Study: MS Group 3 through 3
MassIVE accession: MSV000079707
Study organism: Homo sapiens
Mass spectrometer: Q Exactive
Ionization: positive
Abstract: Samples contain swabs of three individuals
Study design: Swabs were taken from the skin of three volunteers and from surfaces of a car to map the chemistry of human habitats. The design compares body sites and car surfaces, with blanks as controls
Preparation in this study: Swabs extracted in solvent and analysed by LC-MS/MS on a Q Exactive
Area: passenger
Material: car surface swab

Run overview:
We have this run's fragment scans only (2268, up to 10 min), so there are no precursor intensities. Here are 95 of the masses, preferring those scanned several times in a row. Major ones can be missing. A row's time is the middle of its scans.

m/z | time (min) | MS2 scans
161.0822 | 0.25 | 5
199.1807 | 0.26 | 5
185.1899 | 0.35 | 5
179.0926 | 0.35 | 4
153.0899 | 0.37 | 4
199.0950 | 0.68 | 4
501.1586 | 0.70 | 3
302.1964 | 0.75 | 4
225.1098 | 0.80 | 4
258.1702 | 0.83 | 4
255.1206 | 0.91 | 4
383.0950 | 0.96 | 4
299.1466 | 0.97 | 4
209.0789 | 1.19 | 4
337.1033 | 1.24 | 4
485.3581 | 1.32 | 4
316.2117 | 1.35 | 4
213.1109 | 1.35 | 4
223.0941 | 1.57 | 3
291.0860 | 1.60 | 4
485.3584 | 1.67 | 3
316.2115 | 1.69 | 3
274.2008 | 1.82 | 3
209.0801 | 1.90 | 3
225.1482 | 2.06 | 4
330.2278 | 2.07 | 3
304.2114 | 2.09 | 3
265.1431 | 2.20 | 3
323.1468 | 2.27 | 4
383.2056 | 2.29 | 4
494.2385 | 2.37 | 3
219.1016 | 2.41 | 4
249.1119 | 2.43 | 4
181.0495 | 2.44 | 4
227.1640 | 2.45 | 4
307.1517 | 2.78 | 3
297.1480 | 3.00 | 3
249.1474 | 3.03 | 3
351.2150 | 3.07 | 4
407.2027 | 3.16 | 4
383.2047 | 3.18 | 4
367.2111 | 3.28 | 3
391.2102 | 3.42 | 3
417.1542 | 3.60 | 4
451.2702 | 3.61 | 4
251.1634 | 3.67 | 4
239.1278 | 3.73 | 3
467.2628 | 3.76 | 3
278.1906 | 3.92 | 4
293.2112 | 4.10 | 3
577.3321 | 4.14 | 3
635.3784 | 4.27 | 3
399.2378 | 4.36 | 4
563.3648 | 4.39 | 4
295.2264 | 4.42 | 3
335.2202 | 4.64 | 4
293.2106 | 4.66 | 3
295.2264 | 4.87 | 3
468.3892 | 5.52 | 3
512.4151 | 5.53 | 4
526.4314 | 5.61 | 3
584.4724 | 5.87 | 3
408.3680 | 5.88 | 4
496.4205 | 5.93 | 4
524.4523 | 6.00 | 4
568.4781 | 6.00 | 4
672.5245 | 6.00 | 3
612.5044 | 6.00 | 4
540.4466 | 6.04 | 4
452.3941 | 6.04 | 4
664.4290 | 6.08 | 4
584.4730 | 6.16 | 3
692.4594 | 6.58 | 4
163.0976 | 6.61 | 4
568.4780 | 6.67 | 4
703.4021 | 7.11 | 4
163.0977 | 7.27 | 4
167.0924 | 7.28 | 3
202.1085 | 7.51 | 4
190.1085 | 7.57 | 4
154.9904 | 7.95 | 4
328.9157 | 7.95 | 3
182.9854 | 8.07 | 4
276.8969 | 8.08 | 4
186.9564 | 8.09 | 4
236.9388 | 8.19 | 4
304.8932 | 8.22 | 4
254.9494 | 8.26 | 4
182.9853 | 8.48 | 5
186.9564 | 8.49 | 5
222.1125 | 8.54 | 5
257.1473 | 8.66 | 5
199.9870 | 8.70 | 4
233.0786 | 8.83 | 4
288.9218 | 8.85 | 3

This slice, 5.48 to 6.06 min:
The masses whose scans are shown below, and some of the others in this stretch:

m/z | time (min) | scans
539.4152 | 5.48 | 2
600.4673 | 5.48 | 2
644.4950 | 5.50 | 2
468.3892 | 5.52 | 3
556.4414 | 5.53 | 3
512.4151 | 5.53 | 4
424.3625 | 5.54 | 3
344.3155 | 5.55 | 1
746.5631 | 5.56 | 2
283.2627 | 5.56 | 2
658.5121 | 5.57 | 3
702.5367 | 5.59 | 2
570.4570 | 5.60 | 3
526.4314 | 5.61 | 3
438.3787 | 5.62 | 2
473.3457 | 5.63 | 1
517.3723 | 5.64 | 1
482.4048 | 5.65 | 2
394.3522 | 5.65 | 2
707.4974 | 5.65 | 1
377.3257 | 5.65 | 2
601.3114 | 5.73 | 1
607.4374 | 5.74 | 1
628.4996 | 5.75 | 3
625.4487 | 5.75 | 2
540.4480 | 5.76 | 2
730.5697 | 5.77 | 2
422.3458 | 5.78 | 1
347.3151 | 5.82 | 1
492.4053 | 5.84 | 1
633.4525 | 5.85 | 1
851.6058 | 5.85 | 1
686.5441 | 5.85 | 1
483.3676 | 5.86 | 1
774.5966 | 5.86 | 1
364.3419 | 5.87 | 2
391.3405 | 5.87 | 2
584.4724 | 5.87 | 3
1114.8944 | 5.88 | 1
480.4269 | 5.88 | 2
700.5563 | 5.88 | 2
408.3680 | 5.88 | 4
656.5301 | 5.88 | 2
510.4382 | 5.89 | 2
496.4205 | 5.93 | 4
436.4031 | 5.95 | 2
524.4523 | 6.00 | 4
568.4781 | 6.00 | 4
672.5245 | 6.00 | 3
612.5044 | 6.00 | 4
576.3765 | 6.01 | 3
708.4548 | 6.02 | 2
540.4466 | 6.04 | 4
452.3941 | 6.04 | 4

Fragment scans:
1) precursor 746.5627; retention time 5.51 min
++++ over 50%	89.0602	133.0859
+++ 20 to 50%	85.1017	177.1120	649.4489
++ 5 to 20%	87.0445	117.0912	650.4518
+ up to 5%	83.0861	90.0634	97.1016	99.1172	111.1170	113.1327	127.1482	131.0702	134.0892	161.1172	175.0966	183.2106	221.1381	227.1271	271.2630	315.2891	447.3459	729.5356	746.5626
[M+NH4]+ of C37H76O13; a weak lead is CCCCCCCCCCCCCOCCOCCOCCOCCOCCOCCOCCOCCOCCOCCOCCOCCO or something close to it.
Candidates for C37H76O13 [M+NH4]+, with the chance of each: CCCCCCCCCCCCCOCCOCCOCCOCCOCCOCCOCCOCCOCCOCCOCCOCCO: 37%; CC(C)CCCCCCCCCCOCCOCCOCCOCCOCCOCCOCCOCCOCCOCCOCCOCCO: 4%; something else: 59%
Peak formulas, by exact mass: 85.1017 C6H13+; 87.0445 C4H7O2+; 89.0602 C4H9O2+; 117.0912 C6H13O2+; 131.0702 C6H11O3+; 133.0859 C6H13O3+; 177.1120 C8H17O4+; 221.1381 C10H21O5+; 746.5626 C37H80NO13+ precursor

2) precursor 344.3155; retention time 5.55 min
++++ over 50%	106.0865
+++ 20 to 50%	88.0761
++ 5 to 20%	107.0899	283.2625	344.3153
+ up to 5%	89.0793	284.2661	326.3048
Likely N,N-bis(2-hydroxyethyl)hexadecanamide, CCCCCCCCCCCCCCCC(=O)N(CCO)CCO or a close isomer (C20H41NO3, [M+H]+). Class: Fatty Acyls.
Peak formulas, by exact mass: 88.0761 C4H10NO+; 106.0865 C4H12NO2+; 283.2625 C18H35O2+; 344.3153 C20H42NO3+ precursor

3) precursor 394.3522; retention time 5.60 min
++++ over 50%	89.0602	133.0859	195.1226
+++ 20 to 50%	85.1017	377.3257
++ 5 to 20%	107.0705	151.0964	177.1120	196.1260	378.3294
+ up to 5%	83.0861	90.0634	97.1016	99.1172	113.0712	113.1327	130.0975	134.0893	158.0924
Mass differences fit NH3 to 377.3257. Small ions: 107.0705 C4H11O3+, 89.0602 C4H9O2+, 85.1017 C6H13+.

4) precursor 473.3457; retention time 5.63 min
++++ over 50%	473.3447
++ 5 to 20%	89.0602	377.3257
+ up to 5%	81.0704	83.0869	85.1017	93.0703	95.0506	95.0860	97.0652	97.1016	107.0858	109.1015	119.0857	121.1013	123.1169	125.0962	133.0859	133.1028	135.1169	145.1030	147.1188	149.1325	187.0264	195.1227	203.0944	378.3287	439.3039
Small ions: 149.1325 C11H17+, 135.1169 C10H15+, 123.1169 C9H15+, 121.1013 C9H13+, 119.0857 C9H11+, 109.1015 C8H13+, 107.0858 C8H11+, 97.1016 C7H13+, 97.0652 C6H9O+, 95.0860 C7H11+, 93.0703 C7H9+, 89.0602 C4H9O2+, 85.1017 C6H13+, 81.0704 C6H9+. Ranked ion formulas (unconfirmed): C26H49O7+ 0.27.

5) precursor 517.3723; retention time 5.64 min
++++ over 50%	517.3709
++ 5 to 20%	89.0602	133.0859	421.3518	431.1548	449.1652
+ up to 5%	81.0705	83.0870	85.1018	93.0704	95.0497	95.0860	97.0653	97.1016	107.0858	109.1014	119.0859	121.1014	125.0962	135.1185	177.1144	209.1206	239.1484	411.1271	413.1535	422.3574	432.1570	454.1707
Small ions: 121.1014 C9H13+, 119.0859 C9H11+, 109.1014 C8H13+, 107.0858 C8H11+, 97.1016 C7H13+, 97.0653 C6H9O+, 95.0860 C7H11+, 95.0497 C6H7O+, 93.0704 C7H9+, 89.0602 C4H9O2+, 85.1018 C6H13+, 81.0705 C6H9+. Ranked ion formulas (unconfirmed): C28H53O8+ 0.36.

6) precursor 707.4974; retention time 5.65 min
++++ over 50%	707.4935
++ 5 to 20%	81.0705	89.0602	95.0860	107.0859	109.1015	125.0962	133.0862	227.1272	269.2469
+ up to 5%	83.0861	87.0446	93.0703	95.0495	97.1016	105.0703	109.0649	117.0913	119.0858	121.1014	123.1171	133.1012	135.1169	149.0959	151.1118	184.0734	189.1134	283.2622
Small ions: 135.1169 C10H15+, 133.1012 C10H13+, 133.0862 C6H13O3+, 123.1171 C9H15+, 121.1014 C9H13+, 119.0858 C9H11+, 117.0913 C6H13O2+, 109.1015 C8H13+, 107.0859 C8H11+, 105.0703 C8H9+, 97.1016 C7H13+, 95.0860 C7H11+, 95.0495 C6H7O+, 93.0703 C7H9+, 89.0602 C4H9O2+, 87.0446 C4H7O2+, 83.0861 C6H11+, 81.0705 C6H9+. Ranked ion formulas (unconfirmed): C37H71O12+ 0.15; C36H72N2O9P+ 0.10.

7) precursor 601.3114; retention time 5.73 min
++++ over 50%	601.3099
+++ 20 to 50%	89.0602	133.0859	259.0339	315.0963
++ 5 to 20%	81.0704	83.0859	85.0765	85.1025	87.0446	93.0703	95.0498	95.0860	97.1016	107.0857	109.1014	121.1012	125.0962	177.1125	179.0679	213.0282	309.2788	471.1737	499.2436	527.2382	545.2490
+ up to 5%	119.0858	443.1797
C28H51NaO10P+; most likely C28H51O10P as [M+Na]+. No structure assigned. This ion alone may not settle the call.
Peak formulas, by exact mass: 81.0704 C6H9+; 83.0859 C6H11+; 87.0446 C4H7O2+; 89.0602 C4H9O2+; 93.0703 C7H9+; 95.0498 C6H7O+; 95.0860 C7H11+; 97.1016 C7H13+; 107.0857 C8H11+; 109.1014 C8H13+; 119.0858 C9H11+; 121.1012 C9H13+; 133.0859 C6H13O3+; 177.1125 C8H17O4+; 179.0679 C8H12NaO3+; 213.0282 C7H11NaO4P+; 259.0339 C8H13NaO6P+; 309.2788 C20H37O2+; 315.0963 C12H21NaO6P+; 443.1797 C19H33NaO8P+; 471.1737 C20H33NaO9P+; 527.2382 C24H41NaO9P+; 545.2490 C24H43NaO10P+; 601.3099 C28H51NaO10P+ precursor

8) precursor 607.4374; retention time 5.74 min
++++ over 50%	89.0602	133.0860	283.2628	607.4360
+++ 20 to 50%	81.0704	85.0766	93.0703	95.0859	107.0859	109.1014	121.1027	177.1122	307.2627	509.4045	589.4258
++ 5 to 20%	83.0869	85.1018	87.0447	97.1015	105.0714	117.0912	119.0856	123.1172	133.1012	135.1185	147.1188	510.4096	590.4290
Mass differences fit H2O to 589.4258. Small ions: 133.1012 C10H13+, 123.1172 C9H15+, 119.0856 C9H11+, 117.0912 C6H13O2+, 109.1014 C8H13+, 107.0859 C8H11+, 97.1015 C7H13+, 95.0859 C7H11+, 93.0703 C7H9+, 89.0602 C4H9O2+, 87.0447 C4H7O2+, 85.1018 C6H13+, 85.0766 C4H9N2+, 81.0704 C6H9+.

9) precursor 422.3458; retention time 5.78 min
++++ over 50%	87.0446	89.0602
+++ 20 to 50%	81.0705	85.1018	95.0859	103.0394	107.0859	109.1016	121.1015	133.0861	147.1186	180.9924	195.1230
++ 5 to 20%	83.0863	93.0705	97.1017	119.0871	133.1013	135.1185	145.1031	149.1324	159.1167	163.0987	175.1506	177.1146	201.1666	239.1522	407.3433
Small ions: 159.1167 C12H15+, 149.1324 C11H17+, 133.1013 C10H13+, 121.1015 C9H13+, 109.1016 C8H13+, 107.0859 C8H11+, 103.0394 C4H7O3+, 97.1017 C7H13+, 95.0859 C7H11+, 93.0705 C7H9+, 89.0602 C4H9O2+, 87.0446 C4H7O2+, 85.1018 C6H13+, 83.0863 C6H11+, 81.0705 C6H9+.

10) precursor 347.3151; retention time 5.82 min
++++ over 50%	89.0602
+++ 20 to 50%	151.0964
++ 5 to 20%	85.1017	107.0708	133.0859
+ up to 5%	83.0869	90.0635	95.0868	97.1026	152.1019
Likely 2-[2-(2-tetradecoxyethoxy)ethoxy]ethanol, CCCCCCCCCCCCCCOCCOCCOCCO or a close isomer (C20H42O4, [M+H]+). Class: Organooxygen compounds.
Peak formulas, by exact mass: 85.1017 C6H13+; 107.0708 C4H11O3+; 151.0964 C6H15O4+

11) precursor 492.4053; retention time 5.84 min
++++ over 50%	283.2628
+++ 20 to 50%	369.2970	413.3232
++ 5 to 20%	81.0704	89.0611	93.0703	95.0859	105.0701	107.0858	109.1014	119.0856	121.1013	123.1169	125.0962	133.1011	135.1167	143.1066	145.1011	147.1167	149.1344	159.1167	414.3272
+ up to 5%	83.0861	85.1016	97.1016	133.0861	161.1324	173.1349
Tentative composition C30H54NO4+. The call may need more than this one scan.
Peak formulas, by exact mass: 81.0704 C6H9+; 83.0861 C6H11+; 85.1016 C6H13+; 93.0703 C7H9+; 95.0859 C7H11+; 97.1016 C7H13+; 105.0701 C8H9+; 107.0858 C8H11+; 109.1014 C8H13+; 119.0856 C9H11+; 121.1013 C9H13+; 123.1169 C9H15+; 133.1011 C10H13+; 135.1167 C10H15+; 143.1066 C8H15O2+; 145.1011 C11H13+; 147.1167 C11H15+; 159.1167 C12H15+; 161.1324 C12H17+; 283.2628 C18H35O2+

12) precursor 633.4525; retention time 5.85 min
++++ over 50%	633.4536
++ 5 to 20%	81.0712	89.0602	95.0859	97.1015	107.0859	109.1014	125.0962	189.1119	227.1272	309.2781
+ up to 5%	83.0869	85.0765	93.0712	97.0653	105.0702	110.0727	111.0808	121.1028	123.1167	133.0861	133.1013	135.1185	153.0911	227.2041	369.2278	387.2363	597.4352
Tentative composition C32H66NaO10+. This ion alone may not settle the call.
Peak formulas, by exact mass: 89.0602 C4H9O2+; 95.0859 C7H11+; 97.0653 C6H9O+; 97.1015 C7H13+; 105.0702 C8H9+; 107.0859 C8H11+; 109.1014 C8H13+; 111.0808 C7H11O+; 123.1167 C9H15+; 133.0861 C6H13O3+; 133.1013 C10H13+; 153.0911 C9H13O2+; 189.1119 C9H17O4+; 227.1272 C12H19O4+; 387.2363 C18H36NaO7+; 633.4536 C32H66NaO10+ precursor

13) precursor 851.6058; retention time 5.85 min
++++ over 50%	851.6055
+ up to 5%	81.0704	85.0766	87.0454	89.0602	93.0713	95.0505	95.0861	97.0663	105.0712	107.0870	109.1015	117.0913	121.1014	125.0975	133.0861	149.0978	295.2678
C43H88NaO14+; most likely C43H88O14 as [M+Na]+. No structure assigned. Class: Organooxygen compounds. This ion alone may not settle the call.
Peak formulas, by exact mass: 81.0704 C6H9+; 89.0602 C4H9O2+; 95.0861 C7H11+; 109.1015 C8H13+; 117.0913 C6H13O2+; 121.1014 C9H13+; 133.0861 C6H13O3+; 851.6055 C43H88NaO14+ precursor

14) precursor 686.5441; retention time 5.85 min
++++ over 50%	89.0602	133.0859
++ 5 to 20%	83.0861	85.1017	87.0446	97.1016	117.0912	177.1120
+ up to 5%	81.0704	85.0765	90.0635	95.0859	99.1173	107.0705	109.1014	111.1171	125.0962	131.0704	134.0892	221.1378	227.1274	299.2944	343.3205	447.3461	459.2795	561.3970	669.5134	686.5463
[M+NH4]+ of C35H72O11; a weak lead is CCCCCCCCCCCCCCCOCCOCCOCCOCCOCCOCCOCCOCCOCCOCCO or something close to it. Class: Organooxygen compounds.
Candidates for C35H72O11 [M+NH4]+, with the chance of each: CCCCCCCCCCCCCCCOCCOCCOCCOCCOCCOCCOCCOCCOCCOCCO: 36%; something else: 64%
Peak formulas, by exact mass: 83.0861 C6H11+; 85.1017 C6H13+; 87.0446 C4H7O2+; 89.0602 C4H9O2+; 97.1016 C7H13+; 117.0912 C6H13O2+; 133.0859 C6H13O3+; 177.1120 C8H17O4+; 299.2944 C19H39O2+; 669.5134 C35H73O11+; 686.5463 C35H76NO11+ precursor

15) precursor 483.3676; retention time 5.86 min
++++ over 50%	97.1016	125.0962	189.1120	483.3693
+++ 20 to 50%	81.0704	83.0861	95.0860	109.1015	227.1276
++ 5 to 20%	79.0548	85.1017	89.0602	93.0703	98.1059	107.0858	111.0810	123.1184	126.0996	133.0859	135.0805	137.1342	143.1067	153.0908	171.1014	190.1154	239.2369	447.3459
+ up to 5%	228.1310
Ranked ion formulas (unconfirmed): C28H51O6+ 0.86. Top candidate: [M+H]+ of C28H50O6. Under C28H51O6+: assigned ions: 447.3459 C28H47O4+, 239.2369 C16H31O+, 227.1276 C12H19O4+, 189.1120 C9H17O4+, 171.1014 C9H15O3+, 153.0908 C9H13O2+, 143.1067 C8H15O2+, 111.0810 C7H11O+, 109.1015 C8H13+, 107.0858 C8H11+, 97.1016 C7H13+, 95.0860 C7H11+, 93.0703 C7H9+, 85.1017 C6H13+, 83.0861 C6H11+, 81.0704 C6H9+, 79.0548 C6H7+.

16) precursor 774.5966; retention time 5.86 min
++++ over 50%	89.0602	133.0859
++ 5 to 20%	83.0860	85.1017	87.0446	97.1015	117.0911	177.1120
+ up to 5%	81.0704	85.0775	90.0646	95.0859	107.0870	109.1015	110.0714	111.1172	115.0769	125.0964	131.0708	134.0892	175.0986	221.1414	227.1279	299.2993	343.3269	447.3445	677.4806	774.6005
C39H84NO13+; most likely C39H80O13 as [M+NH4]+. No structure assigned. This scan alone may not settle the call.
Candidates for C39H80O13 [M+NH4]+, with the chance of each: CCCCCCCCCCCCCCCOCCOCCOCCOCCOCCOCCOCCOCCOCCOCCOCCOCCO: 35%; something else: 65%
Peak formulas, by exact mass: 83.0860 C6H11+; 85.1017 C6H13+; 87.0446 C4H7O2+; 89.0602 C4H9O2+; 95.0859 C7H11+; 97.1015 C7H13+; 117.0911 C6H13O2+; 133.0859 C6H13O3+; 177.1120 C8H17O4+; 774.6005 C39H84NO13+ precursor

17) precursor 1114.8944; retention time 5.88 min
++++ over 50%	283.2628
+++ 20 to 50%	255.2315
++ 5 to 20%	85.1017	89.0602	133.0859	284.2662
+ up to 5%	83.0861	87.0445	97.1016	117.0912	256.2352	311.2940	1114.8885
Small ions: 89.0602 C4H9O2+, 85.1017 C6H13+.

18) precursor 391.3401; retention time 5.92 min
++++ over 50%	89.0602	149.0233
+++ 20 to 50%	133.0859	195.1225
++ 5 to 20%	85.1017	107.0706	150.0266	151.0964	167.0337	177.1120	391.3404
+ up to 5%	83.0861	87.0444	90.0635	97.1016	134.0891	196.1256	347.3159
Likely 2-[2-[2-(2-tetradecoxyethoxy)ethoxy]ethoxy]ethanol, CCCCCCCCCCCCCCOCCOCCOCCOCCO or a close isomer (C22H46O5, [M+H]+). Class: Organooxygen compounds.
Peak formulas, by exact mass: 85.1017 C6H13+; 107.0706 C4H11O3+; 151.0964 C6H15O4+; 195.1225 C8H19O5+; 391.3404 C22H47O5+ precursor

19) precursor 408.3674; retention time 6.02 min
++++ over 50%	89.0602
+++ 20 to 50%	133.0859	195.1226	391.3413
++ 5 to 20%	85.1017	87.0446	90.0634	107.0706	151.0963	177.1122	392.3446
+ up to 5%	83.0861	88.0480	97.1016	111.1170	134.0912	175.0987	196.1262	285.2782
Comes out with scan 18, and together they fit one molecule, C22H46O5, as [M+H]+ there and [M+NH4]+ here. [M+NH4]+ of C22H46O5; a weak lead is 2-[2-[2-(2-tetradecoxyethoxy)ethoxy]ethoxy]ethanol, CCCCCCCCCCCCCCOCCOCCOCCOCCO or something close to it. Class: Organooxygen compounds.
Peak formulas, by exact mass: 85.1017 C6H13+; 87.0446 C4H7O2+; 97.1016 C7H13+; 107.0706 C4H11O3+; 151.0963 C6H15O4+; 195.1226 C8H19O5+; 391.3413 C22H47O5+

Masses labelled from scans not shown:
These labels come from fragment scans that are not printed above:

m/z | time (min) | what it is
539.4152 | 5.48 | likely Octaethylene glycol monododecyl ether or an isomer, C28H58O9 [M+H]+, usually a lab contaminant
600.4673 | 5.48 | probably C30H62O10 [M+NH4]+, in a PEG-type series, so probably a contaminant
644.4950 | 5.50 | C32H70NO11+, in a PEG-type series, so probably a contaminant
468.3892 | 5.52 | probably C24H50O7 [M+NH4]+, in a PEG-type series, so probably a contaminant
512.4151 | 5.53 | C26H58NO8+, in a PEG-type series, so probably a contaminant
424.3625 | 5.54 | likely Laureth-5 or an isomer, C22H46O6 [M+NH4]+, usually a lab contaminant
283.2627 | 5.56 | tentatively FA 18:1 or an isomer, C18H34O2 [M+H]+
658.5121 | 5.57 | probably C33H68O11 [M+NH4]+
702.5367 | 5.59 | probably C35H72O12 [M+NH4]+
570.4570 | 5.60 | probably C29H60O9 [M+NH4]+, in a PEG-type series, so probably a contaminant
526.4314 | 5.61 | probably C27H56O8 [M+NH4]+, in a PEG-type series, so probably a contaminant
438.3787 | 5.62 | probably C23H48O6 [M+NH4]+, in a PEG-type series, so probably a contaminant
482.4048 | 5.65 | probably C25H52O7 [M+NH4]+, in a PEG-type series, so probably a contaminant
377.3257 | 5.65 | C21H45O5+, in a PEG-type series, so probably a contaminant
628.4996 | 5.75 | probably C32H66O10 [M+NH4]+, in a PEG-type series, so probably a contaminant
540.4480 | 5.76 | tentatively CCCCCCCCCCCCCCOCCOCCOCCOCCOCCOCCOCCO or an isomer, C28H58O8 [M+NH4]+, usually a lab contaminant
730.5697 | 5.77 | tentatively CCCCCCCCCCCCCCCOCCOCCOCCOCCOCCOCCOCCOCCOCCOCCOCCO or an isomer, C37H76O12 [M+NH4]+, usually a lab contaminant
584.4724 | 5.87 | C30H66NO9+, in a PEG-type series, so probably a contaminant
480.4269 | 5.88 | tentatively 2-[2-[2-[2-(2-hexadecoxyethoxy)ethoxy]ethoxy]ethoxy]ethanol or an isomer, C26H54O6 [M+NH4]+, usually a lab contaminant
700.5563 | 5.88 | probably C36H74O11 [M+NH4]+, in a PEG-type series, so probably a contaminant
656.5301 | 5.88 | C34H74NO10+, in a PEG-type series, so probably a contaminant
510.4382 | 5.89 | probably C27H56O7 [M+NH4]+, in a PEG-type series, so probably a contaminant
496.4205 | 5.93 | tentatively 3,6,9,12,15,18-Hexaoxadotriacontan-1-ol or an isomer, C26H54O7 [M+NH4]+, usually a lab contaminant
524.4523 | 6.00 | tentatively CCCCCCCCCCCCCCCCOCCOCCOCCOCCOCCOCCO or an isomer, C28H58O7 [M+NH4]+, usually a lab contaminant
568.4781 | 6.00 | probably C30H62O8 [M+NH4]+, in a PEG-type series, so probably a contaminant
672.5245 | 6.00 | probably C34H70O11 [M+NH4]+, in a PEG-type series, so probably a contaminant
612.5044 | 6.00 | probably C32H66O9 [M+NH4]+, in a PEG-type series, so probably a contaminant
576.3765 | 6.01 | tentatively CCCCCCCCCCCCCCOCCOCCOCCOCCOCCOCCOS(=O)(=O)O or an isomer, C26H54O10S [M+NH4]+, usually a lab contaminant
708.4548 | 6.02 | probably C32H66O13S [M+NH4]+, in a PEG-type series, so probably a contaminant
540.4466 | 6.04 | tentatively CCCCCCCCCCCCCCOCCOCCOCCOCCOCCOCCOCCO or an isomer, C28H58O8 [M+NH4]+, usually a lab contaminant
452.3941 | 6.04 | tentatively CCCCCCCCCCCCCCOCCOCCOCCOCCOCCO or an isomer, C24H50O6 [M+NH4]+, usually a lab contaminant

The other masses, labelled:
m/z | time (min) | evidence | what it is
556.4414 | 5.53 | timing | probably [M+NH4]+ of the molecule that gives 539.4152 (likely Octaethylene glycol monododecyl ether or an isomer), usually a lab contaminant
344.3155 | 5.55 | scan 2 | likely N,N-bis(2-hydroxyethyl)hexadecanamide or an isomer, C20H41NO3 [M+H]+, usually a lab contaminant
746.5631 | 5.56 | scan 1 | tentatively CCCCCCCCCCCCCOCCOCCOCCOCCOCCOCCOCCOCCOCCOCCOCCOCCO or an isomer, C37H76O13 [M+NH4]+, usually a lab contaminant
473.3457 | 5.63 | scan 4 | unassigned
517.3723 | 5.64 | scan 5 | unassigned
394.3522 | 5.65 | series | likely an ethoxylated polymer, in a series 44.026 Da apart in neutral mass
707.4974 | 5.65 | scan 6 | unassigned
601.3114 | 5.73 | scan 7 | probably C28H51O10P [M+Na]+
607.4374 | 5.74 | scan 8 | unassigned
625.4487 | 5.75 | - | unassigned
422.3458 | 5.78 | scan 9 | unassigned
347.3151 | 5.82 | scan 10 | likely 2-[2-(2-tetradecoxyethoxy)ethoxy]ethanol or an isomer, C20H42O4 [M+H]+, usually a lab contaminant
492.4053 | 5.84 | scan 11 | tentatively C30H54NO4+
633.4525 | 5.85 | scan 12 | tentatively C32H66NaO10+
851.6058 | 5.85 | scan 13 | probably C43H88O14 [M+Na]+
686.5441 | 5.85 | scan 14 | tentatively CCCCCCCCCCCCCCCOCCOCCOCCOCCOCCOCCOCCOCCOCCOCCO or an isomer, C35H72O11 [M+NH4]+, usually a lab contaminant
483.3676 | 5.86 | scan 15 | unassigned
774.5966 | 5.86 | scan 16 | probably C39H80O13 [M+NH4]+, in a PEG-type series, so probably a contaminant
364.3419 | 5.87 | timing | probably [M+NH4]+ of the molecule that gives 347.3151 (likely 2-[2-(2-tetradecoxyethoxy)ethoxy]ethanol or an isomer), usually a lab contaminant
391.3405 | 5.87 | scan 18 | likely 2-[2-[2-(2-tetradecoxyethoxy)ethoxy]ethoxy]ethanol or an isomer, C22H46O5 [M+H]+, usually a lab contaminant
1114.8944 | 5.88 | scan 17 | unassigned
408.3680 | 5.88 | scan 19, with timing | probably [M+NH4]+ of the molecule that gives 391.3405 (C22H46O5), usually a lab contaminant
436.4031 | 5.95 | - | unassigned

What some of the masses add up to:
- At 5.48 min, 2 masses probably come from one molecule, likely Octaethylene glycol monododecyl ether or an isomer (C28H58O9), usually a lab contaminant: 539.4152 [M+H]+ and 556.4414 [M+NH4]+.
- At 5.82 min, 2 masses probably come from one molecule, likely 2-[2-(2-tetradecoxyethoxy)ethoxy]ethanol or an isomer (C20H42O4), usually a lab contaminant: 347.3151 [M+H]+ and 364.3419 [M+NH4]+.
- At 5.87 min, 2 masses probably come from one molecule, likely 2-[2-[2-(2-tetradecoxyethoxy)ethoxy]ethoxy]ethanol or an isomer (C22H46O5), usually a lab contaminant: 391.3405 [M+H]+ and 408.3680 [M+NH4]+.